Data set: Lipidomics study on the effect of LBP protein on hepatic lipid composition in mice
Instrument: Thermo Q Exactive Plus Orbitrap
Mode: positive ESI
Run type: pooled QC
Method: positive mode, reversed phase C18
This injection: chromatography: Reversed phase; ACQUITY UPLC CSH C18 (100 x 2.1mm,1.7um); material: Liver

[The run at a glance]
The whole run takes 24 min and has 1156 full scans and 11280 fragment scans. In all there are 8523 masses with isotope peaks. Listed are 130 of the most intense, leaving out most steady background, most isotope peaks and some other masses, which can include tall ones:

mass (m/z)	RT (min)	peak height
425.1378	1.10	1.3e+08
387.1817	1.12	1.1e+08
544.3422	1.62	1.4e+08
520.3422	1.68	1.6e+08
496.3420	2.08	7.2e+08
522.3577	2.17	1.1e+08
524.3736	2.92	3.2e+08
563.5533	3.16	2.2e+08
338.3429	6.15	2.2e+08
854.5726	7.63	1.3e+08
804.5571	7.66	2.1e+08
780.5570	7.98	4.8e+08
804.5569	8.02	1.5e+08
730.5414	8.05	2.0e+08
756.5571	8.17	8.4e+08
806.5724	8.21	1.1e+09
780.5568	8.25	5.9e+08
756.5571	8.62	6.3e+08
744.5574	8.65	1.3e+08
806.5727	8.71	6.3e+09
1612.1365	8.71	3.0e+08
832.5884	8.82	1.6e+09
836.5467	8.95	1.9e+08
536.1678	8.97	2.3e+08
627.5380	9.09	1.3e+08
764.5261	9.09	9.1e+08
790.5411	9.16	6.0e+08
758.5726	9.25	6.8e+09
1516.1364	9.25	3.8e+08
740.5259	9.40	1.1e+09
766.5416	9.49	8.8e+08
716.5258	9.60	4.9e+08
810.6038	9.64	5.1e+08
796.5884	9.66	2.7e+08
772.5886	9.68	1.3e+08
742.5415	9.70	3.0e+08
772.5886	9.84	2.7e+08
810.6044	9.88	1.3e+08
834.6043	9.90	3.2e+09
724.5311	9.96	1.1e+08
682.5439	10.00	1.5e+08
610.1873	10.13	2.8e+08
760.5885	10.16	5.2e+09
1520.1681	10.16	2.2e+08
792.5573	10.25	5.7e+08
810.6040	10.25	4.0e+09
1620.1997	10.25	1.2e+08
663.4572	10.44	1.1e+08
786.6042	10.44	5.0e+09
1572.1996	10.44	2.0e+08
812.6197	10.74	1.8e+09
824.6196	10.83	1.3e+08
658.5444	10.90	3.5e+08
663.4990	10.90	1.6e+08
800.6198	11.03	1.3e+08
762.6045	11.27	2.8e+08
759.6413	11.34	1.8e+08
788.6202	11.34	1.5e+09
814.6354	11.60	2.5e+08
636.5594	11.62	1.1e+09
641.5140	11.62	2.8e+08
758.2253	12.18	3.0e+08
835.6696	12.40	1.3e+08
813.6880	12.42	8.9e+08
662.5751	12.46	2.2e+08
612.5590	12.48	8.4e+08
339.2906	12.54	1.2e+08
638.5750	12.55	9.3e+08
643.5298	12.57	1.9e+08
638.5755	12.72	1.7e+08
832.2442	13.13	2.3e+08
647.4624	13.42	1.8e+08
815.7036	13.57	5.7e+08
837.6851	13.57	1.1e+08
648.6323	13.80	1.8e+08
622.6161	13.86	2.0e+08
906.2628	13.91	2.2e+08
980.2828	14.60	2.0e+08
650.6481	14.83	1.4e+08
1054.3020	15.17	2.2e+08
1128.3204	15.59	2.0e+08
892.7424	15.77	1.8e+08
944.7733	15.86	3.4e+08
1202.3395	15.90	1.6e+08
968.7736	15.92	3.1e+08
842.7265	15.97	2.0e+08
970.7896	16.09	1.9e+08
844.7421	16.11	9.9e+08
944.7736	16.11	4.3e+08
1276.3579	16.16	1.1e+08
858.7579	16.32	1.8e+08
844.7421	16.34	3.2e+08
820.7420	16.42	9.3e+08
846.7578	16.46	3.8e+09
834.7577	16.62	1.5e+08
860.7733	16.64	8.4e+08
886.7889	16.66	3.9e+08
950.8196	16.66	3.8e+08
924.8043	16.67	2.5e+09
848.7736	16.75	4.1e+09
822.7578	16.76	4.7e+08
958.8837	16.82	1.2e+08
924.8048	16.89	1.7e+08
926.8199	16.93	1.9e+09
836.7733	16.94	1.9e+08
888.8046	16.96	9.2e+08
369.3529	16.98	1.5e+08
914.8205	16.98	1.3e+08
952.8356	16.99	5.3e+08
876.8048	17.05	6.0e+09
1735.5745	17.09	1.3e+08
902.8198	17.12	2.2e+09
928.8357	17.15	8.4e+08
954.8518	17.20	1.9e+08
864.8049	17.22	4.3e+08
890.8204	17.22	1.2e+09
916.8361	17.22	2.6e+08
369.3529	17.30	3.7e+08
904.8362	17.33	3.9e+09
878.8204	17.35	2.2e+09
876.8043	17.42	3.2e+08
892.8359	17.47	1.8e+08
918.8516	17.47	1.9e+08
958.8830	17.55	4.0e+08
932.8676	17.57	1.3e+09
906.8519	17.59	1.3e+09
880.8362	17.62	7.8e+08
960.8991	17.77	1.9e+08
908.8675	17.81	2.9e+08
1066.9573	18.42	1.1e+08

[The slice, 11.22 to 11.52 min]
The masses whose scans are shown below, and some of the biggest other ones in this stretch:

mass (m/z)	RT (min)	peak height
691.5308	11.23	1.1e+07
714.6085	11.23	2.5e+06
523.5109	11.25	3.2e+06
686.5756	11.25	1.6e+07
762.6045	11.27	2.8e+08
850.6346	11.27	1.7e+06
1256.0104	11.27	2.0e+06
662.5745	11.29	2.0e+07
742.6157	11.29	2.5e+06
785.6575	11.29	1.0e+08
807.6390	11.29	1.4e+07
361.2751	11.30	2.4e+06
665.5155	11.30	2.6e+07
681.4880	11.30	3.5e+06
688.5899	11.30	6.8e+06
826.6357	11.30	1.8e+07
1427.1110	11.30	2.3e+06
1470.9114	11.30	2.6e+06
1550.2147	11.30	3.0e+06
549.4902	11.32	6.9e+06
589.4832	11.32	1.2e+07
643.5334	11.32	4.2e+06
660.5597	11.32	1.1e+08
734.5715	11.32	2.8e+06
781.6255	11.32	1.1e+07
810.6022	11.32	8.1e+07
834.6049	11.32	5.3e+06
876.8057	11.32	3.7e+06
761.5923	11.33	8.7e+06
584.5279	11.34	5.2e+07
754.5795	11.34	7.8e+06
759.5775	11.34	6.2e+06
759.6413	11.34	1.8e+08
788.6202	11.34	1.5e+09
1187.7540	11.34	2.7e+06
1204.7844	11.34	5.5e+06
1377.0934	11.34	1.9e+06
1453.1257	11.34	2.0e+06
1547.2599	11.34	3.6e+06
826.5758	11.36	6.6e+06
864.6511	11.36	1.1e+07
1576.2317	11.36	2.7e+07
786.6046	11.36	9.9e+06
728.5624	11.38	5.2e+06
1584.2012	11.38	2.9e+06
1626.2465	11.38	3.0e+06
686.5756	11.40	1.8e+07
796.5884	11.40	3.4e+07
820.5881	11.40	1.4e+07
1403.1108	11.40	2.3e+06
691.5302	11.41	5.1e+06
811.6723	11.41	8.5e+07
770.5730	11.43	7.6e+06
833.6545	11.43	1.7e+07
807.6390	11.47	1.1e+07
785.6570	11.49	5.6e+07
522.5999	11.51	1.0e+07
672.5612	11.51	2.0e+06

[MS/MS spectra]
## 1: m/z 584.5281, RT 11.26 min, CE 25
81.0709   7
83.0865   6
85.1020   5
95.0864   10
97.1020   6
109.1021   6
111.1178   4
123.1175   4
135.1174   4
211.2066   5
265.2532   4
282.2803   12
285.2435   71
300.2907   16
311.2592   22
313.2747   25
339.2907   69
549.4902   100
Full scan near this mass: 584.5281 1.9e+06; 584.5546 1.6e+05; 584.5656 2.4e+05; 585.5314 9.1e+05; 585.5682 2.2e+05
DG 32:1, C35H66O5, [M+NH4]+; diacylglycerol by its class-specific fragments.
Peak assignments: 81.0709 C6H9+; 83.0865 C6H11+; 85.1020 C6H13+; 95.0864 C7H11+; 97.1020 C7H13+; 109.1021 C8H13+; 211.2066 C14H27O+; 549.4902 C35H65O4+ (H2O + NH3 lost)

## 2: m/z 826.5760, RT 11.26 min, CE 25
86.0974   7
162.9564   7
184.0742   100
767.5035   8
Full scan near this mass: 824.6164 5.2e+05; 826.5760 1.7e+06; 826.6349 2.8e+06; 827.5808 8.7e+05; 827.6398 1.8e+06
[M+K]+ of PC 36:1, C44H86NO8P. Another ion of the same compound would help confirm this.
Peak assignments: 86.0974 C5H12N+; 162.9564 C2H5KO4P+; 767.5035 C41H77KO8P+ (C3H9N lost)

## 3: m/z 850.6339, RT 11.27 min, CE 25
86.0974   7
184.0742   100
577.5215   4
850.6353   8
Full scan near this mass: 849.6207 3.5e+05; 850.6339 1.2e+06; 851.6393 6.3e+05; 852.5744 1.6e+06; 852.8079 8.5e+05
Ion C49H89NO8P+, likely [M+H]+ of C49H88NO8P; structure open.
Peak assignments: 86.0974 C5H12N+; 184.0742 C5H15NO4P+; 577.5215 C37H69O4+; 850.6353 C49H89NO8P+ (precursor)

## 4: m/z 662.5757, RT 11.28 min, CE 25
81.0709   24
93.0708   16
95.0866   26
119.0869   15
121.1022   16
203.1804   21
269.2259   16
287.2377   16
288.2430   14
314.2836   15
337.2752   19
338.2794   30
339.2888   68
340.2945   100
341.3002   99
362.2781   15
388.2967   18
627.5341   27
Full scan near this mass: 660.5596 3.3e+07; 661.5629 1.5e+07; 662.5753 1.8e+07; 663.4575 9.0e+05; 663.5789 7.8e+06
Composition C41H76NO5+; not identified further.

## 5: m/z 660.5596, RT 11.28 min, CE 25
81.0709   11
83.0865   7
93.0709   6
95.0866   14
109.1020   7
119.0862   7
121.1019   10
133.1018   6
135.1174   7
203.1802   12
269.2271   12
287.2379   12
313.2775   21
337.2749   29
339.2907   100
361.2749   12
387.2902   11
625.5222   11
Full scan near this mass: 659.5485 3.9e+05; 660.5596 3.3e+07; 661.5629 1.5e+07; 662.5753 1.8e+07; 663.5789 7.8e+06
Level 3: DG 38:5 | C41H70O5 | [M+NH4]+.
Peak assignments: 81.0709 C6H9+; 83.0865 C6H11+; 93.0709 C7H9+; 95.0866 C7H11+; 109.1020 C8H13+; 119.0862 C9H11+; 133.1018 C10H13+; 135.1174 C10H15+; 203.1802 C15H23+; 313.2775 C19H37O3+; 625.5222 C41H69O4+ (H2O + NH3 lost)

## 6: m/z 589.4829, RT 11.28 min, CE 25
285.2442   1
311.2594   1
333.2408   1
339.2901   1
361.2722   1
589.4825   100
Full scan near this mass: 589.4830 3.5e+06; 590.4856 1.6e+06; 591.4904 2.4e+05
Elutes with scan 1, and together they fit one molecule, C35H66O5, as [M+NH4]+ there and [M+Na]+ here. The ion is then C35H66NaO5+.
Peak assignments: 285.2442 C17H33O3+; 339.2901 C19H40NaO3+; 589.4825 C35H66NaO5+ (precursor)

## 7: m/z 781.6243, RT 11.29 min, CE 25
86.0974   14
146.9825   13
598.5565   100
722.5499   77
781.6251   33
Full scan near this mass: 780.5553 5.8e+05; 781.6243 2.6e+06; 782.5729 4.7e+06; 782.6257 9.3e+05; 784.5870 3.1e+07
Ion C43H87N2NaO6P+, likely [M+Na]+ of C43H87N2O6P; structure open. Class: Sphingolipids.
Peak assignments: 86.0974 C5H12N+; 146.9825 C2H5NaO4P+; 598.5565 C38H73NNaO2+ (C5H14NO4P lost); 722.5499 C40H78NNaO6P+ (C3H9N lost); 781.6251 C43H87N2NaO6P+ (precursor)

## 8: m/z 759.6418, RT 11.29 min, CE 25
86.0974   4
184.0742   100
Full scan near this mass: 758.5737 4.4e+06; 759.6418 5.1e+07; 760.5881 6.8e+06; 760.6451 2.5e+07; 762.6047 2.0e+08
Elutes with scan 7, and together they fit one molecule, C43H87N2O6P, as [M+Na]+ there and [M+H]+ here. [M+H]+ of SM 38:1;O2, C43H87N2O6P.
Peak assignments: 86.0974 C5H12N+; 184.0742 C5H15NO4P+

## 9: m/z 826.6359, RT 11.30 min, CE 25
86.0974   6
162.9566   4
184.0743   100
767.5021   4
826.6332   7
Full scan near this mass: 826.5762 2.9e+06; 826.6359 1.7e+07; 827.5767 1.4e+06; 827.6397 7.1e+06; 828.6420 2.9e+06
Composition C47H89NO8P+; not identified further.
Peak assignments: 86.0974 C5H12N+; 184.0743 C5H15NO4P+; 826.6332 C47H89NO8P+ (precursor)

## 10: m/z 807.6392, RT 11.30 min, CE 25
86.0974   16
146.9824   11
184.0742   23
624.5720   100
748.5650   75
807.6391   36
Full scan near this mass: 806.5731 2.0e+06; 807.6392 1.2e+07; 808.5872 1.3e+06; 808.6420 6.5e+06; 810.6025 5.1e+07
[M+Na]+ of SM 40:2;O2, C45H89N2O6P.
Peak assignments: 86.0974 C5H12N+; 146.9824 C2H5NaO4P+; 624.5720 C40H75NNaO2+ (C5H14NO4P lost); 748.5650 C42H80NNaO6P+ (C3H9N lost); 807.6391 C45H89N2NaO6P+ (precursor)

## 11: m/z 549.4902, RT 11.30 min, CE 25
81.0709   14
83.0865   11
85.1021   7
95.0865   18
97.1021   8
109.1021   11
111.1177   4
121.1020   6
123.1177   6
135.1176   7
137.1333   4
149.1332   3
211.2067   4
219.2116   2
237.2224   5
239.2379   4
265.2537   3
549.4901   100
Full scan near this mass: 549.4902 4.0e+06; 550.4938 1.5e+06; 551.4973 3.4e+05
Appears at about the same time as scan 1, and the two masses fit one molecule, C35H66O5, as [M+NH4]+ there and [M+H-H2O]+ here. The ion is then C35H65O4+.
Peak assignments: 81.0709 C6H9+; 83.0865 C6H11+; 85.1021 C6H13+; 95.0865 C7H11+; 97.1021 C7H13+; 109.1021 C8H13+; 111.1177 C8H15+; 123.1177 C9H15+; 135.1176 C10H15+; 137.1333 C10H17+; 149.1332 C11H17+; 211.2067 C14H27O+; 219.2116 C16H27+; 237.2224 C16H29O+; 549.4901 C35H65O4+ (precursor)

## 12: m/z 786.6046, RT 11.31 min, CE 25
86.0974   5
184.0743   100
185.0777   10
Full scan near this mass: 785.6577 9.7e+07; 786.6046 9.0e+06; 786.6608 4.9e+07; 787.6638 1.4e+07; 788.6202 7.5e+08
Composition C44H85NO8P+; not identified further.
Peak assignments: 86.0974 C5H12N+; 184.0743 C5H15NO4P+

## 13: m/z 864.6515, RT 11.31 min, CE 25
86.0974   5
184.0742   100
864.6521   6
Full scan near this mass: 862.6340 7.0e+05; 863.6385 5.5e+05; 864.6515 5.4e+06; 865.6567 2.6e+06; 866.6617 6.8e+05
Ion C50H91NO8P+, likely [M+H]+ of C50H90NO8P; structure open.
Peak assignments: 86.0974 C5H12N+; 184.0742 C5H15NO4P+; 864.6521 C50H91NO8P+ (precursor)

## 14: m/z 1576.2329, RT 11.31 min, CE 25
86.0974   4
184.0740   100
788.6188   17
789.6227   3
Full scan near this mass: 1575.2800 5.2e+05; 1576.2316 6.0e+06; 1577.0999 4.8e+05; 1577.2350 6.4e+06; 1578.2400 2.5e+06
Appears at about the same time as scan 2, and the two masses fit one molecule, C44H86NO8P, as [M+K]+ there and [2M+H]+ here. [2M+H]+ of PC 36:1, C44H86NO8P. Another ion of the same compound would help confirm this.
Peak assignments: 86.0974 C5H12N+; 184.0740 C5H15NO4P+

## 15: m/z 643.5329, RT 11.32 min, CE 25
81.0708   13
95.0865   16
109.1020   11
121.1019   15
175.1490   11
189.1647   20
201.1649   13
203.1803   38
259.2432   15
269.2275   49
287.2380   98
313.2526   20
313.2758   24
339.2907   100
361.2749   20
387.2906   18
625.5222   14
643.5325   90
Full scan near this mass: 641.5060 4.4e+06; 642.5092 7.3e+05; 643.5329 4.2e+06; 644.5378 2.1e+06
Appears at about the same time as scan 5, and the two masses fit one molecule, C41H70O5, as [M+NH4]+ there and [M+H]+ here. So this ion is probably C41H71O5+.
Peak assignments: 81.0708 C6H9+; 95.0865 C7H11+; 109.1020 C8H13+; 175.1490 C13H19+; 189.1647 C14H21+; 201.1649 C15H21+; 203.1803 C15H23+; 259.2432 C19H31+; 269.2275 C20H29+; 313.2758 C19H37O3+; 625.5222 C41H69O4+ (H2O lost); 643.5325 C41H71O5+ (precursor)

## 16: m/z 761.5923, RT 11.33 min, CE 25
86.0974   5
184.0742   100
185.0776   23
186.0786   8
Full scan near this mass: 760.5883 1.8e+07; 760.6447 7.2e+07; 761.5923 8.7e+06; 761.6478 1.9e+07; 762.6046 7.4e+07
Likely the lipid PC 34:1 (C42H82NO8P, [M+H]+). The selected precursor is its M+1 isotope peak. The spectrum may be mixed.

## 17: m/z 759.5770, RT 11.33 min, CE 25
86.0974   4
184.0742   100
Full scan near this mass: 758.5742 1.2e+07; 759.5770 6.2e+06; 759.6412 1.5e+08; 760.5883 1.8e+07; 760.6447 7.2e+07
Likely the lipid PC 34:2 (C42H80NO8P, [M+H]+). The selected precursor is its M+1 isotope peak. The spectrum may be mixed.

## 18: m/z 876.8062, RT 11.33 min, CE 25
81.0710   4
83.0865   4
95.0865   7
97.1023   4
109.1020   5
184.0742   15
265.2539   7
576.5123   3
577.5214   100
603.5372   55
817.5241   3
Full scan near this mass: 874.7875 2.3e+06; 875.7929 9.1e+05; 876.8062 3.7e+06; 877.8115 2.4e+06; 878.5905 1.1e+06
[M+NH4]+ of TG 52:2, C55H102O6 (rule-based lipid annotation).
Peak assignments: 81.0710 C6H9+; 83.0865 C6H11+; 95.0865 C7H11+; 109.1020 C8H13+; 265.2539 C18H33O+; 603.5372 C39H71O4+

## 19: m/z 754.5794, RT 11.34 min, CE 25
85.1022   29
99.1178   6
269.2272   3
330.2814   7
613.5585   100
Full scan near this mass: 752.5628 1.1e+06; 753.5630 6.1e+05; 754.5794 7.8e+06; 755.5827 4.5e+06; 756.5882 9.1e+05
Composition C43H81NO7P+; not identified further. Class: Glycerophospholipids.
Peak assignments: 85.1022 C6H13+; 99.1178 C7H15+; 330.2814 C22H36NO+; 613.5585 C41H73O3+ (C2H8NO4P lost)

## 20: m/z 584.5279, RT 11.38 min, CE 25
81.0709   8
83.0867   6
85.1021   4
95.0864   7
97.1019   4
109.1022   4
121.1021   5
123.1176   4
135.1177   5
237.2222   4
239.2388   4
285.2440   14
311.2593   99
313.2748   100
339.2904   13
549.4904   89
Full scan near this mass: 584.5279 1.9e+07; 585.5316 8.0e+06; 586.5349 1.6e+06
DG 16:0_16:1, C35H66O5, [M+NH4]+; diacylglycerol by its class-specific fragments.
Peak assignments: 81.0709 C6H9+; 83.0867 C6H11+; 85.1021 C6H13+; 95.0864 C7H11+; 97.1019 C7H13+; 109.1022 C8H13+; 123.1176 C9H15+; 135.1177 C10H15+; 239.2388 C16H31O+; 285.2440 C17H33O3+; 549.4904 C35H65O4+ (H2O + NH3 lost)

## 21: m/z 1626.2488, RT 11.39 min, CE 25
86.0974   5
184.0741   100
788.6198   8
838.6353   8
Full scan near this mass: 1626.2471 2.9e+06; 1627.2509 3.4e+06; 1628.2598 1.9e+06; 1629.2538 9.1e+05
Likely the lipid PC 37:1 (C45H88NO8P, [2M+Na]+). Another ion of the same compound would help confirm this.
Peak assignments: 86.0974 C5H12N+

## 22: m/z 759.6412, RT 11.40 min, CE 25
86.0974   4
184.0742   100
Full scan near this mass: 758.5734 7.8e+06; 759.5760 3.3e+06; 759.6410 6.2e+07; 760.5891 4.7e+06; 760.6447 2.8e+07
Appears at about the same time as scan 7, and the two masses fit one molecule, C43H87N2O6P, as [M+Na]+ there and [M+H]+ here. [M+H]+ of SM 38:1;O2, C43H87N2O6P.
Peak assignments: 86.0974 C5H12N+; 184.0742 C5H15NO4P+

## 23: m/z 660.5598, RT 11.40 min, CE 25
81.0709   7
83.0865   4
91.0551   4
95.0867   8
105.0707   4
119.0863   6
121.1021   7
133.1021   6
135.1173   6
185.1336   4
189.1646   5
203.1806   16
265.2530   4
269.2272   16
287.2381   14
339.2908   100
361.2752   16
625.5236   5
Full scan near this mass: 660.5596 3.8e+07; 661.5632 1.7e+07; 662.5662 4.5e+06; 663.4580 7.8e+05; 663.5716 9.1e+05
Fragments are those of a diacylglycerol. Mass fits DG 18:1_20:4, C41H70O5, as [M+NH4]+.
Peak assignments: 81.0709 C6H9+; 83.0865 C6H11+; 91.0551 C7H7+; 95.0867 C7H11+; 105.0707 C8H9+; 119.0863 C9H11+; 133.1021 C10H13+; 135.1173 C10H15+; 189.1646 C14H21+; 203.1806 C15H23+; 339.2908 C21H39O3+; 625.5236 C41H69O4+ (H2O + NH3 lost)

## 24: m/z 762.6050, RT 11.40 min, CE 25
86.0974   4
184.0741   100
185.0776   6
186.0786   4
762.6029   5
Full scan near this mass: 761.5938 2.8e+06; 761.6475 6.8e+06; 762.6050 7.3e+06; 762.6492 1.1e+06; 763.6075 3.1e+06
Lipid: PC 34:0 (C42H84NO8P, [M+H]+).
Peak assignments: 86.0974 C5H12N+; 184.0741 C5H15NO4P+; 762.6029 C42H85NO8P+ (precursor)

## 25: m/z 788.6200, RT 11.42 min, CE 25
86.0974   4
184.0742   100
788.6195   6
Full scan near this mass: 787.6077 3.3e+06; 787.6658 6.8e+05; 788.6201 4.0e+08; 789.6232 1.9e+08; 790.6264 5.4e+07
Elutes with scan 2, and together they fit one molecule, C44H86NO8P, as [M+K]+ there and [M+H]+ here. The ion is then C44H87NO8P+.
Peak assignments: 86.0974 C5H12N+; 184.0742 C5H15NO4P+; 788.6195 C44H87NO8P+ (precursor)

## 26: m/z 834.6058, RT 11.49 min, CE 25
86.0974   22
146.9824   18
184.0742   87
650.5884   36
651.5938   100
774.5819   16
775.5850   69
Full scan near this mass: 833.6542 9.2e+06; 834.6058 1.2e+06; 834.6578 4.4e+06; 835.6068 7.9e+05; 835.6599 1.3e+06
Likely the lipid PC 40:6 (C48H84NO8P, [M+H]+). A better scan would help confirm this. The spectrum may be mixed.
Peak assignments: 86.0974 C5H12N+; 184.0742 C5H15NO4P+

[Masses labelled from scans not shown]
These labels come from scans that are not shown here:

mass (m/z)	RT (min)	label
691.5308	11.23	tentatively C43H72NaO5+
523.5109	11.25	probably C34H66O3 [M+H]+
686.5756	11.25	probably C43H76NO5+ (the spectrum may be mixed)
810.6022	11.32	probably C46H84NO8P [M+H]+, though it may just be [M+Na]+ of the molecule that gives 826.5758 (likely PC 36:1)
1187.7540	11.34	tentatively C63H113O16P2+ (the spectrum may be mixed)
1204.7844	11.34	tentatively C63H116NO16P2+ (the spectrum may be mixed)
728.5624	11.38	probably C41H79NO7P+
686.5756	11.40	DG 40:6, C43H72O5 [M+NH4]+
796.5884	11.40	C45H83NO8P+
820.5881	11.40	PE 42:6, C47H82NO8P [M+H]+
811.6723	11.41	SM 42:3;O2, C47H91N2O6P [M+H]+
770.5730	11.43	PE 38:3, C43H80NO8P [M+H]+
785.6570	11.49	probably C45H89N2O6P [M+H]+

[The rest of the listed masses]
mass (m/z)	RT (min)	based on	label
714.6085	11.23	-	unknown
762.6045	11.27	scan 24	PC 34:0, C42H84NO8P [M+H]+
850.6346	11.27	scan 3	probably C49H88NO8P [M+H]+
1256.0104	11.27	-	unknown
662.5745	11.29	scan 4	probably C41H76NO5+
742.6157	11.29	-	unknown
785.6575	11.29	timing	probably [M+H]+ of the molecule that gives 807.6390 (SM 40:2;O2)
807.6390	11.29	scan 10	SM 40:2;O2, C45H89N2O6P [M+Na]+
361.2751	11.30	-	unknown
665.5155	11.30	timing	probably [M+Na]+ of the molecule that gives 660.5597 (DG 38:5)
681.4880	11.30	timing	probably [M+K]+ of the molecule that gives 660.5597 (DG 38:5)
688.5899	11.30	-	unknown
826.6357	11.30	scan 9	C47H89NO8P+
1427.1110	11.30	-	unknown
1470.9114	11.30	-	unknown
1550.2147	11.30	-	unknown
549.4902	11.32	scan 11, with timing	probably [M+H-H2O]+ of the molecule that gives 584.5279 (DG 32:1)
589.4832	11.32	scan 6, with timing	probably [M+Na]+ of the molecule that gives 584.5279 (DG 32:1)
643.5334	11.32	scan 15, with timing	probably [M+H]+ of the molecule that gives 660.5597 (DG 38:5)
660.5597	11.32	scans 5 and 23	DG 38:5, C41H70O5 [M+NH4]+
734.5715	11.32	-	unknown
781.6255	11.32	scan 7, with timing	probably [M+Na]+ of the molecule that gives 759.6413 (SM 38:1;O2)
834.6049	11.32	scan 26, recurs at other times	likely PC 40:6, C48H84NO8P [M+H]+ (the spectrum may be mixed) (perhaps background, or a peak's tail)
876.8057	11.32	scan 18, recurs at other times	TG 52:2, C55H102O6 [M+NH4]+ (perhaps background, or a peak's tail)
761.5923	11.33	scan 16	perhaps an isotope peak of C42H83NO8P+
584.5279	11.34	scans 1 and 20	DG 32:1, C35H66O5 [M+NH4]+
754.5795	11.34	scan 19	C43H81NO7P+
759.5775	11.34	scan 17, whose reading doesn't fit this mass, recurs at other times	unknown (perhaps background, or a peak's tail)
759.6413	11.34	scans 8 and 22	SM 38:1;O2, C43H87N2O6P [M+H]+
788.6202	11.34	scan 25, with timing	probably [M+H]+ of the molecule that gives 826.5758 (likely PC 36:1)
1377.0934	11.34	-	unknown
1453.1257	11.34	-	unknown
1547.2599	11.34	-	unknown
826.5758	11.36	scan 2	likely PC 36:1, C44H86NO8P [M+K]+
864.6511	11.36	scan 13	probably C50H90NO8P [M+H]+
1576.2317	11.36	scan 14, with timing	probably [2M+H]+ of the molecule that gives 826.5758 (likely PC 36:1)
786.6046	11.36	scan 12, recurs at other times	C44H85NO8P+ (perhaps background, or a peak's tail)
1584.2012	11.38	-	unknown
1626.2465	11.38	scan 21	likely PC 37:1, C45H88NO8P [2M+Na]+
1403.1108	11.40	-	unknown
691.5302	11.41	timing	probably [M+Na]+ of the molecule that gives 686.5756 (DG 40:6)
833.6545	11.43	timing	probably [M+Na]+ of the molecule that gives 811.6723 (SM 42:3;O2)
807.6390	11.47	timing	probably [M+Na]+ of the molecule that gives 785.6570 (C45H89N2O6P)
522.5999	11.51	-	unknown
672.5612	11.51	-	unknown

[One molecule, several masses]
- At 11.29 min, 2 masses probably come from one molecule, SM 40:2;O2 (C45H89N2O6P): 807.6390 [M+Na]+ and 785.6575 [M+H]+.
- At 11.32 min, 4 masses probably come from one molecule, DG 38:5 (C41H70O5): 660.5597 [M+NH4]+, 643.5334 [M+H]+, 665.5155 [M+Na]+ and 681.4880 [M+K]+.
- At 11.34 min, 2 masses probably come from one molecule, SM 38:1;O2 (C43H87N2O6P): 759.6413 [M+H]+ and 781.6255 [M+Na]+.
- At 11.34 min, 3 masses probably come from one molecule, DG 32:1 (C35H66O5): 584.5279 [M+NH4]+, 589.4832 [M+Na]+ and 549.4902 [M+H-H2O]+.
- At 11.36 min, 3 masses probably come from one molecule, likely PC 36:1 (C44H86NO8P): 826.5758 [M+K]+, 788.6202 [M+H]+ and 1576.2317 [2M+H]+.
- At 11.40 min, 2 masses probably come from one molecule, DG 40:6 (C43H72O5): 686.5756 [M+NH4]+ and 691.5302 [M+Na]+.
- At 11.41 min, 2 masses probably come from one molecule, SM 42:3;O2 (C47H91N2O6P): 811.6723 [M+H]+ and 833.6545 [M+Na]+.
- At 11.49 min, 2 masses probably come from one molecule, C45H89N2O6P: 785.6570 [M+H]+ and 807.6390 [M+Na]+.